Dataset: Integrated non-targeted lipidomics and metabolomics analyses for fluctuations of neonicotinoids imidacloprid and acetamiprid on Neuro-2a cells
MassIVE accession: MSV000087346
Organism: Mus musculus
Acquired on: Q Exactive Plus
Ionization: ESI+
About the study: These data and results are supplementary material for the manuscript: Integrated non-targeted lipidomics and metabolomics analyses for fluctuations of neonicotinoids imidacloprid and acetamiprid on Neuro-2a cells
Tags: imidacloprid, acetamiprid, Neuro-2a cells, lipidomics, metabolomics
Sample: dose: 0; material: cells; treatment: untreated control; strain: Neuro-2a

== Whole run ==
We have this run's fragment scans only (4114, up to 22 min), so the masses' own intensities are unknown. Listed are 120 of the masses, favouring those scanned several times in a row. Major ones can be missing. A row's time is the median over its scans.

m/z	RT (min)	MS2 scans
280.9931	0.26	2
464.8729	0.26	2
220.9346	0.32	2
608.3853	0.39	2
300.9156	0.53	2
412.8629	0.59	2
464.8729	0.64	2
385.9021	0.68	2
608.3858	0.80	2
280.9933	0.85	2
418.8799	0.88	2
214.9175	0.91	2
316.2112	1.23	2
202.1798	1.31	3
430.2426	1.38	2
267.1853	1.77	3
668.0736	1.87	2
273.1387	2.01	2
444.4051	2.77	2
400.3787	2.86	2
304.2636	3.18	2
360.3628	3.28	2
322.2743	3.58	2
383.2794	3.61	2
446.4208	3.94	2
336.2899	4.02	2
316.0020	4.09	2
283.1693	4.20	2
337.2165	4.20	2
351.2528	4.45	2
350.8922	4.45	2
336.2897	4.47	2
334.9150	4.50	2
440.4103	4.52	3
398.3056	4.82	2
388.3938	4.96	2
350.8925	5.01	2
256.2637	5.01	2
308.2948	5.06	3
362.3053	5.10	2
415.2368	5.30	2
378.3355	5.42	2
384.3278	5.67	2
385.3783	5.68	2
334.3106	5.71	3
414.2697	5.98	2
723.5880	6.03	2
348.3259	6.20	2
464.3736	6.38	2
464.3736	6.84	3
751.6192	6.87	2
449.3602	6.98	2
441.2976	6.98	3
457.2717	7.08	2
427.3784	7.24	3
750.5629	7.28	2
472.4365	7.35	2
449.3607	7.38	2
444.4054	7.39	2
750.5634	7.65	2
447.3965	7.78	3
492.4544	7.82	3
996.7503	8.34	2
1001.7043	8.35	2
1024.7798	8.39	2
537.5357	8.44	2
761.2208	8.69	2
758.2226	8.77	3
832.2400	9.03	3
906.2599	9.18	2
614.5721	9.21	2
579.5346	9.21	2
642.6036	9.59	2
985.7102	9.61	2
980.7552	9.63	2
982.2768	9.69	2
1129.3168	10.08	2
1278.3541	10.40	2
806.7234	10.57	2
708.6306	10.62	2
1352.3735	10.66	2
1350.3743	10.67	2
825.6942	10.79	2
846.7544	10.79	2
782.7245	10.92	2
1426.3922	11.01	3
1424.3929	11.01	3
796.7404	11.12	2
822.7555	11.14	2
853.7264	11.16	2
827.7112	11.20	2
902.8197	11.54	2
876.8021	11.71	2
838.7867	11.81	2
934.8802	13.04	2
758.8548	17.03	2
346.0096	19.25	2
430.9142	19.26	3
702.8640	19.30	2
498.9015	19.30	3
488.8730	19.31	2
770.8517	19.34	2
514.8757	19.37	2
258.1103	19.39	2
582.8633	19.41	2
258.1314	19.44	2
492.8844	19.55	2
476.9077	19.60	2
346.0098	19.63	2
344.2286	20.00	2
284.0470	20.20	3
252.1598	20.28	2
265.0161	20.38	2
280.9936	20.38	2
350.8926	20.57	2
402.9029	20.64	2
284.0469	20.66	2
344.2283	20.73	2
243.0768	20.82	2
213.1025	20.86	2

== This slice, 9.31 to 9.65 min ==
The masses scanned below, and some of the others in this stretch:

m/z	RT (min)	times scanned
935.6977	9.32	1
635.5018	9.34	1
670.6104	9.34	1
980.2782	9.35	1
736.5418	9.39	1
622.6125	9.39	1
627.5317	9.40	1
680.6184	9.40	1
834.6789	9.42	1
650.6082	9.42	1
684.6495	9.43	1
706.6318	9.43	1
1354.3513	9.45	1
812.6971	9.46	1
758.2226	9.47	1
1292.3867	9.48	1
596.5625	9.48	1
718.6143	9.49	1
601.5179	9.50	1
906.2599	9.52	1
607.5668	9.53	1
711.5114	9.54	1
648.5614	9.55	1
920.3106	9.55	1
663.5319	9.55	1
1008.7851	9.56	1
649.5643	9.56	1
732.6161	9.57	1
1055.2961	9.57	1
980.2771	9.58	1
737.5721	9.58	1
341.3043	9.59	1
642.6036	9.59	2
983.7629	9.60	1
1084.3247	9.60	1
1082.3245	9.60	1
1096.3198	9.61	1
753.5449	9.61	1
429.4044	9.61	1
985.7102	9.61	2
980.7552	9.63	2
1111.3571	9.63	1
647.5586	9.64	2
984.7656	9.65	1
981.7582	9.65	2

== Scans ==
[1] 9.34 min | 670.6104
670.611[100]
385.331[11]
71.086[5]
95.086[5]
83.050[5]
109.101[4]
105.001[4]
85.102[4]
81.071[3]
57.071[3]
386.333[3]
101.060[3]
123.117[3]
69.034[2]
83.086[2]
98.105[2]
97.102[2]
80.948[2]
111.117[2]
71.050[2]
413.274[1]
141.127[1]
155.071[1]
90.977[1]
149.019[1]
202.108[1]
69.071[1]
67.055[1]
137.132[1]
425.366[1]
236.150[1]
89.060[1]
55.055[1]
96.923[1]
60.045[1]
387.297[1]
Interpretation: By mass alone: 155.071 C8H11O3+, 137.132 C10H17+, 111.117 C8H15+, 109.101 C8H13+, 101.060 C5H9O2+, 97.102 C7H13+, 95.086 C7H11+, 89.060 C4H9O2+, 85.102 C6H13+, 83.086 C6H11+, 83.050 C5H7O+, 81.071 C6H9+, 71.086 C5H11+, 71.050 C4H7O+, 69.071 C5H9+, 69.034 C4H5O+, 67.055 C5H7+, 60.045 C2H6NO+, 57.071 C4H9+, 55.055 C4H7+. No formula scored well. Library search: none.

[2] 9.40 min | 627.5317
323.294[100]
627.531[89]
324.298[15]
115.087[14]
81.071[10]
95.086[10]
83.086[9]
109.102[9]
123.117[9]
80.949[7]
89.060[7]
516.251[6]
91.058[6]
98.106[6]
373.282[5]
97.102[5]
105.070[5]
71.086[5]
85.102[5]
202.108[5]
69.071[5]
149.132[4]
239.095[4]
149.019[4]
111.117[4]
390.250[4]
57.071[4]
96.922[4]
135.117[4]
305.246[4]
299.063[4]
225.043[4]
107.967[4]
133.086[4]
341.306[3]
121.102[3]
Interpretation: Ion C39H72NaO4+, likely [M+Na]+ of C39H72O4; structure open. Estimated probability 0.88.
Assigned peaks:
627.531 = C39H72NaO4+ precursor
149.132 = C11H17+
135.117 = C10H15+
111.117 = C8H15+
109.102 = C8H13+
105.070 = C8H9+
97.102 = C7H13+
95.086 = C7H11+
85.102 = C6H13+
83.086 = C6H11+
81.071 = C6H9+
71.086 = C5H11+
69.071 = C5H9+
57.071 = C4H9+

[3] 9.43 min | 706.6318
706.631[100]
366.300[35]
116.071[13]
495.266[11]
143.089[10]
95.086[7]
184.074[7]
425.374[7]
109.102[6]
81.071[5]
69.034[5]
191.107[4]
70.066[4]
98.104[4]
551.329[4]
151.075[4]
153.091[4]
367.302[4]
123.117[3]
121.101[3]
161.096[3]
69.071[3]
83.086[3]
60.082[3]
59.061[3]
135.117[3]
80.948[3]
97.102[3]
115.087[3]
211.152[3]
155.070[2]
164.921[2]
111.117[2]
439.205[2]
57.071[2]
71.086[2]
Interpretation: Likely the lipid Cer 42:0;O4 (C42H85NO5, [M+Na]+). Another ion of the same compound would help confirm this. Estimated probability 0.80.
Assigned peaks:
706.631 = C42H85NNaO5+ precursor
191.107 = C12H15O2+
161.096 = C11H13O+
155.070 = C8H11O3+
153.091 = C9H13O2+
151.075 = C9H11O2+
135.117 = C10H15+
121.101 = C9H13+
116.071 = C5H10NO2+
111.117 = C8H15+
109.102 = C8H13+
97.102 = C7H13+
95.086 = C7H11+
83.086 = C6H11+
81.071 = C6H9+
71.086 = C5H11+
70.066 = C4H8N+
69.071 = C5H9+
69.034 = C4H5O+
60.082 = C3H10N+
57.071 = C4H9+

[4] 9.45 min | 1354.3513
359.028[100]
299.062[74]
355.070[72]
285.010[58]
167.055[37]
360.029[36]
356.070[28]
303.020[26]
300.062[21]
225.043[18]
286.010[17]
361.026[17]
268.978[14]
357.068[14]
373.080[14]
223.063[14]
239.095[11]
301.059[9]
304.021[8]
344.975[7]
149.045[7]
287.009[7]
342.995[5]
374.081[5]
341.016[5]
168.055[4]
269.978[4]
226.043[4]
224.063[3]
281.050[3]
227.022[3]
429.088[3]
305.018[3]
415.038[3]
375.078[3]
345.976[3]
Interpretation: Reads as siloxane background ion. Estimated probability 0.95.

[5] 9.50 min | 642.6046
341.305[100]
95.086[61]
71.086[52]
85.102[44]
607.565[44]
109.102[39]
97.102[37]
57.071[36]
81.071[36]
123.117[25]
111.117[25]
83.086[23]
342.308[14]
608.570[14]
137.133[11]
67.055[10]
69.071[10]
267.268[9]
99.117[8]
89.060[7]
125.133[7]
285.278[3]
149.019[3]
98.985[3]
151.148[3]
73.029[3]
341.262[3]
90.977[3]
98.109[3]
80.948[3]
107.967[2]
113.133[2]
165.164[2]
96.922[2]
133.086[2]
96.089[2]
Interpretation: Lipid: DG 18:0_18:0 (C39H76O5, [M+NH4]+).
Assigned peaks:
341.305 = C21H41O3+
267.268 = C18H35O+
137.133 = C10H17+
125.133 = C9H17+
111.117 = C8H15+
109.102 = C8H13+
99.117 = C7H15+
97.102 = C7H13+
95.086 = C7H11+
85.102 = C6H13+
83.086 = C6H11+
81.071 = C6H9+
71.086 = C5H11+
69.071 = C5H9+
67.055 = C5H7+
57.071 = C4H9+

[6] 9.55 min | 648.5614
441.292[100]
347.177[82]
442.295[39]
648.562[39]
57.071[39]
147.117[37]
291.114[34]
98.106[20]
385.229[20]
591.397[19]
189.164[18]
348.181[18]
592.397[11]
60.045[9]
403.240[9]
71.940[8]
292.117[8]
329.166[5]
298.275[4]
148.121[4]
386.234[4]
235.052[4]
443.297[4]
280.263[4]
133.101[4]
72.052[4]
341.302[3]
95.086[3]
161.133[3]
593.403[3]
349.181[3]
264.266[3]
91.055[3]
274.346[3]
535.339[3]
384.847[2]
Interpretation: By mass alone: 147.117 C11H15+, 60.045 C2H6NO+, 57.071 C4H9+. No formula scored well. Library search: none.

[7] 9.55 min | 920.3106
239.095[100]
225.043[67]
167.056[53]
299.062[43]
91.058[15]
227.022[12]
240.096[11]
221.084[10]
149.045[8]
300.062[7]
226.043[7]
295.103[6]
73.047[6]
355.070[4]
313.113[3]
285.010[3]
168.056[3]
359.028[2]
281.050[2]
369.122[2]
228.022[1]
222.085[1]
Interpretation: Reads as siloxane background ion. Estimated probability 0.95.

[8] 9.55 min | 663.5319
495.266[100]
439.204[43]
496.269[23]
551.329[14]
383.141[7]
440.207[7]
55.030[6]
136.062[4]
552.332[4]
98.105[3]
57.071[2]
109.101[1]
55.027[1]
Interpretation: Comes out with scan 5, and together they fit one molecule, C39H76O5, as [M+NH4]+ there and [M+K]+ here. So this ion is probably C39H76KO5+.

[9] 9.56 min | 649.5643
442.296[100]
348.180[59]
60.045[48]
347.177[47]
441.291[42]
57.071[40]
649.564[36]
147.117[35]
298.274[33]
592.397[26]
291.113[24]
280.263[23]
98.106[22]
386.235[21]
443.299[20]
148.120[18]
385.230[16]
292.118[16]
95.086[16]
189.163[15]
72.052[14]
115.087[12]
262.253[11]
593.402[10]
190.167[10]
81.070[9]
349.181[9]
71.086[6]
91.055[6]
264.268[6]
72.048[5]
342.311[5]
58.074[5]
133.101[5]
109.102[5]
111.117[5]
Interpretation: By mass alone: 147.117 C11H15+, 115.087 C5H11N2O+, 95.086 C7H11+, 91.055 C7H7+, 81.070 C6H9+, 71.086 C5H11+, 60.045 C2H6NO+, 57.071 C4H9+. No formula scored well. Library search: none.

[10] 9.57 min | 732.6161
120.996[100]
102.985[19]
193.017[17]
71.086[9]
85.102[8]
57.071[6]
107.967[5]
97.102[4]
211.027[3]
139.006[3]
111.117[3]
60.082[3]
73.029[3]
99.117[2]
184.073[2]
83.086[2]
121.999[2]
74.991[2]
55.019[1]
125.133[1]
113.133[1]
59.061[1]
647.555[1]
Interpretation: Tentative composition C42H86NO6S+. Estimated probability 0.68.
Structure candidates for C42H82O6S [M+NH4]+, most likely first:
octadecyl 3-(3-octadecoxy-3-oxopropyl)sulfonylpropanoate, CCCCCCCCCCCCCCCCCCOC(=O)CCS(=O)(=O)CCC(=O)OCCCCCCCCCCCCCCCCCC (0.24)
none of these (0.76)
Assigned peaks:
193.017 = C6H9O5S+
120.996 = C3H5O3S+
102.985 = C3H3O2S+
85.102 = C6H13+
71.086 = C5H11+
57.071 = C4H9+

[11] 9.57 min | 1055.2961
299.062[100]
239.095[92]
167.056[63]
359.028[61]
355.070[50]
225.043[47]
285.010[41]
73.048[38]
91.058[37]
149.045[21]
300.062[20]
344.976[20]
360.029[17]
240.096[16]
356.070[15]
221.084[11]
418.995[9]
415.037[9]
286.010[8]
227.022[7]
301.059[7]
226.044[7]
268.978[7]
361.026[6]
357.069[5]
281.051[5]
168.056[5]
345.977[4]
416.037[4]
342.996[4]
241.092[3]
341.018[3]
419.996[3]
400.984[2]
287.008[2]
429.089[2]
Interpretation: Reads as siloxane background ion. Estimated probability 0.95.

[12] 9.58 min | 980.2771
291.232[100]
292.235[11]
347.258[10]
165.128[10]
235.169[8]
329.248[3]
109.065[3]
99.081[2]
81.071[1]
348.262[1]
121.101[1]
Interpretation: Reads as siloxane background ion. A better scan would help confirm this. Estimated probability 0.93.

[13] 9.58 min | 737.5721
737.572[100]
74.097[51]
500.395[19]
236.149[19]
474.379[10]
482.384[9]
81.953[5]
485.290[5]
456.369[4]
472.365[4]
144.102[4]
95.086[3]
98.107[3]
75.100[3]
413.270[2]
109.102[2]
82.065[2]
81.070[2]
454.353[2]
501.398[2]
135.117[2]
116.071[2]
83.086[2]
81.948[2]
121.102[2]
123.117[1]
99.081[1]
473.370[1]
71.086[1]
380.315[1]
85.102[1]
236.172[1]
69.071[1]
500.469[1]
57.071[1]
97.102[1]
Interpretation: By mass alone: 95.086 C7H11+, 74.097 C4H12N+. No formula scored well. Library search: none.

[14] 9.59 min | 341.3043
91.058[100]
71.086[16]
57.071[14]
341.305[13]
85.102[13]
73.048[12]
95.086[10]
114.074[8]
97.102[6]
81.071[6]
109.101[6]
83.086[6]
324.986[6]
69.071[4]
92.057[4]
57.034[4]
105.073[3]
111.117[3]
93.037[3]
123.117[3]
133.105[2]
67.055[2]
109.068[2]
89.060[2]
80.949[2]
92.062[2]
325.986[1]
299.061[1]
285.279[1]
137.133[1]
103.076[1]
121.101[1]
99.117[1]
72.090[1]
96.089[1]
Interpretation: Composition C21H41O3+; not identified further. Some main peaks are unassigned, so the spectrum may be mixed.

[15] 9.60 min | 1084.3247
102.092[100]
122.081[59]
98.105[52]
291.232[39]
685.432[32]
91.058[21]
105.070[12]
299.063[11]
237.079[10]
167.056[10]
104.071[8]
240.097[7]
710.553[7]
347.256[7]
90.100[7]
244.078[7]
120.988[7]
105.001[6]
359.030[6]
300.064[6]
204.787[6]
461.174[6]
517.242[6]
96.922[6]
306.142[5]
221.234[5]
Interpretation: By mass alone: 122.081 C4H12NO3+, 105.070 C8H9+, 104.071 C4H10NO2+, 102.092 C5H12NO+. No formula scored well. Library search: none.

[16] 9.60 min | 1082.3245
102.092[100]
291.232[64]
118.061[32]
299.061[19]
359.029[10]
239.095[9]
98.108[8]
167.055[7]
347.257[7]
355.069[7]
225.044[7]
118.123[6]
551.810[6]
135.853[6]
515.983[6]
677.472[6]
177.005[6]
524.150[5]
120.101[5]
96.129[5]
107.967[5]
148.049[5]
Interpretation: By mass alone: 118.123 C6H16NO+, 102.092 C5H12NO+. No formula scored well. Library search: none.

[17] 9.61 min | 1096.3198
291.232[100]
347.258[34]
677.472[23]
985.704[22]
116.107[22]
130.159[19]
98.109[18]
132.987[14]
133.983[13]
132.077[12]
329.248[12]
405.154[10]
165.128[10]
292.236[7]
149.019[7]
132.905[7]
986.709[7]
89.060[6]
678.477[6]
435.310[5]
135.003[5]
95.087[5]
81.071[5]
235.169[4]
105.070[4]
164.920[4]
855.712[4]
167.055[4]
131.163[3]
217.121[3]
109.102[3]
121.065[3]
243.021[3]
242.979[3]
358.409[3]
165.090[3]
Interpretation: By mass alone: 130.159 C8H20N+, 95.087 C7H11+, 89.060 C4H9O2+. No formula scored well. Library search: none.

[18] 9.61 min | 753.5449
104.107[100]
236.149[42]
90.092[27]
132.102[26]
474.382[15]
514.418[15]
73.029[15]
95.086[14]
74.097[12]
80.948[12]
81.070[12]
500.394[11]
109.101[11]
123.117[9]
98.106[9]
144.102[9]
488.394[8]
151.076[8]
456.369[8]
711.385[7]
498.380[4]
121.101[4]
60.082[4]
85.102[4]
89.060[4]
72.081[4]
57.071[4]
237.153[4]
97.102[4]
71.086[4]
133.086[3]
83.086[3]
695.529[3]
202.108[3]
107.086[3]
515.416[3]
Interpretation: By mass alone: 132.102 C6H14NO2+, 109.101 C8H13+, 104.107 C5H14NO+, 95.086 C7H11+, 90.092 C4H12NO+, 81.070 C6H9+, 74.097 C4H12N+, 73.029 C3H5O2+. Often a marker: 104.107 (choline); isomers are possible. No formula scored well. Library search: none.

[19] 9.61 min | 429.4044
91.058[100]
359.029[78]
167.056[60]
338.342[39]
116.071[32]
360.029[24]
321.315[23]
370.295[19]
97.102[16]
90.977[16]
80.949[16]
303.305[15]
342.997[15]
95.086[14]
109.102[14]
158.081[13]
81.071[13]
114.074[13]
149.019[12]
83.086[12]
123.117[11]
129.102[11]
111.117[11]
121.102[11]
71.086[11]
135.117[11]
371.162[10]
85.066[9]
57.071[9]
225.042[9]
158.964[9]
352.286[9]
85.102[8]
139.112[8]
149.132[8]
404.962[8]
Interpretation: Mass differences fit C3H9NO2 to 338.342. By mass alone: 135.117 C10H15+, 121.102 C9H13+, 116.071 C5H10NO2+, 111.117 C8H15+, 109.102 C8H13+, 97.102 C7H13+, 95.086 C7H11+, 85.102 C6H13+, 85.066 C5H9O+, 83.086 C6H11+, 81.071 C6H9+, 71.086 C5H11+, 57.071 C4H9+. No formula scored well. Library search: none.

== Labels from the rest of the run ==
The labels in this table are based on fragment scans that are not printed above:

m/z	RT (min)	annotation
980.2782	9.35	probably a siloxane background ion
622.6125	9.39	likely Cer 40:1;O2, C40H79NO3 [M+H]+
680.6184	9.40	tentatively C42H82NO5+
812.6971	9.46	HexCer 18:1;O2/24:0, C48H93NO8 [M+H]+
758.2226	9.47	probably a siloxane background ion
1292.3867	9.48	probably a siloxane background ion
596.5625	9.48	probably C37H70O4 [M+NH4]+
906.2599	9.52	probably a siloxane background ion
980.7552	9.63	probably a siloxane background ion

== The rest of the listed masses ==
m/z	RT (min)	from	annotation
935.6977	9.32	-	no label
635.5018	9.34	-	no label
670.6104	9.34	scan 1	no label
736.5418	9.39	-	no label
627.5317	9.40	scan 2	probably C39H72O4 [M+Na]+
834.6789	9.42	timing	probably [M+Na]+ of the molecule that gives 812.6971 (HexCer 18:1;O2/24:0)
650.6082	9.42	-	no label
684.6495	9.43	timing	probably [M+H]+ of the molecule that gives 706.6318 (likely Cer 42:0;O4)
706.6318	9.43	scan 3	likely Cer 42:0;O4, C42H85NO5 [M+Na]+
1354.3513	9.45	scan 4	probably a siloxane background ion
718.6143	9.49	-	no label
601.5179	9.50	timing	probably [M+Na]+ of the molecule that gives 596.5625 (C37H70O4)
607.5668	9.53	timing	probably [M+H-H2O]+ of the molecule that gives 642.6036 (DG 18:0_18:0)
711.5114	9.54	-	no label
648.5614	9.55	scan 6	no label
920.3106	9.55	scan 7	probably a siloxane background ion
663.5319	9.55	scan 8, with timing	probably [M+K]+ of the molecule that gives 642.6036 (DG 18:0_18:0)
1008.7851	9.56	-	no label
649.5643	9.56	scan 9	no label
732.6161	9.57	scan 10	tentatively C42H86NO6S+
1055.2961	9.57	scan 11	probably a siloxane background ion
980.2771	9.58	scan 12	probably a siloxane background ion
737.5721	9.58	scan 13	no label
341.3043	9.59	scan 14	probably C21H41O3+ (the spectrum may be mixed)
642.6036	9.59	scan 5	DG 18:0_18:0, C39H76O5 [M+NH4]+
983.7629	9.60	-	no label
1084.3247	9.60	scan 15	no label
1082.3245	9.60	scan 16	no label
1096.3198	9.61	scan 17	no label
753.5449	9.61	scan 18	no label
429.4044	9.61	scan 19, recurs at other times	no label (perhaps background, or a peak's tail)
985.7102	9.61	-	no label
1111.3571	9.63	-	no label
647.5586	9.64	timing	probably [M+Na]+ of the molecule that gives 642.6036 (DG 18:0_18:0)
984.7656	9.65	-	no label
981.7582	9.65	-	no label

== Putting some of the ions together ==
- At 9.43 min, 2 masses probably come from one molecule, likely Cer 42:0;O4 (C42H85NO5): 706.6318 [M+Na]+ and 684.6495 [M+H]+.
- At 9.46 min, 2 masses probably come from one molecule, HexCer 18:1;O2/24:0 (C48H93NO8): 812.6971 [M+H]+ and 834.6789 [M+Na]+.
- At 9.48 min, 2 masses probably come from one molecule, C37H70O4: 596.5625 [M+NH4]+ and 601.5179 [M+Na]+.
- At 9.59 min, 4 masses probably come from one molecule, DG 18:0_18:0 (C39H76O5): 642.6036 [M+NH4]+, 647.5586 [M+Na]+, 663.5319 [M+K]+ and 607.5668 [M+H-H2O]+.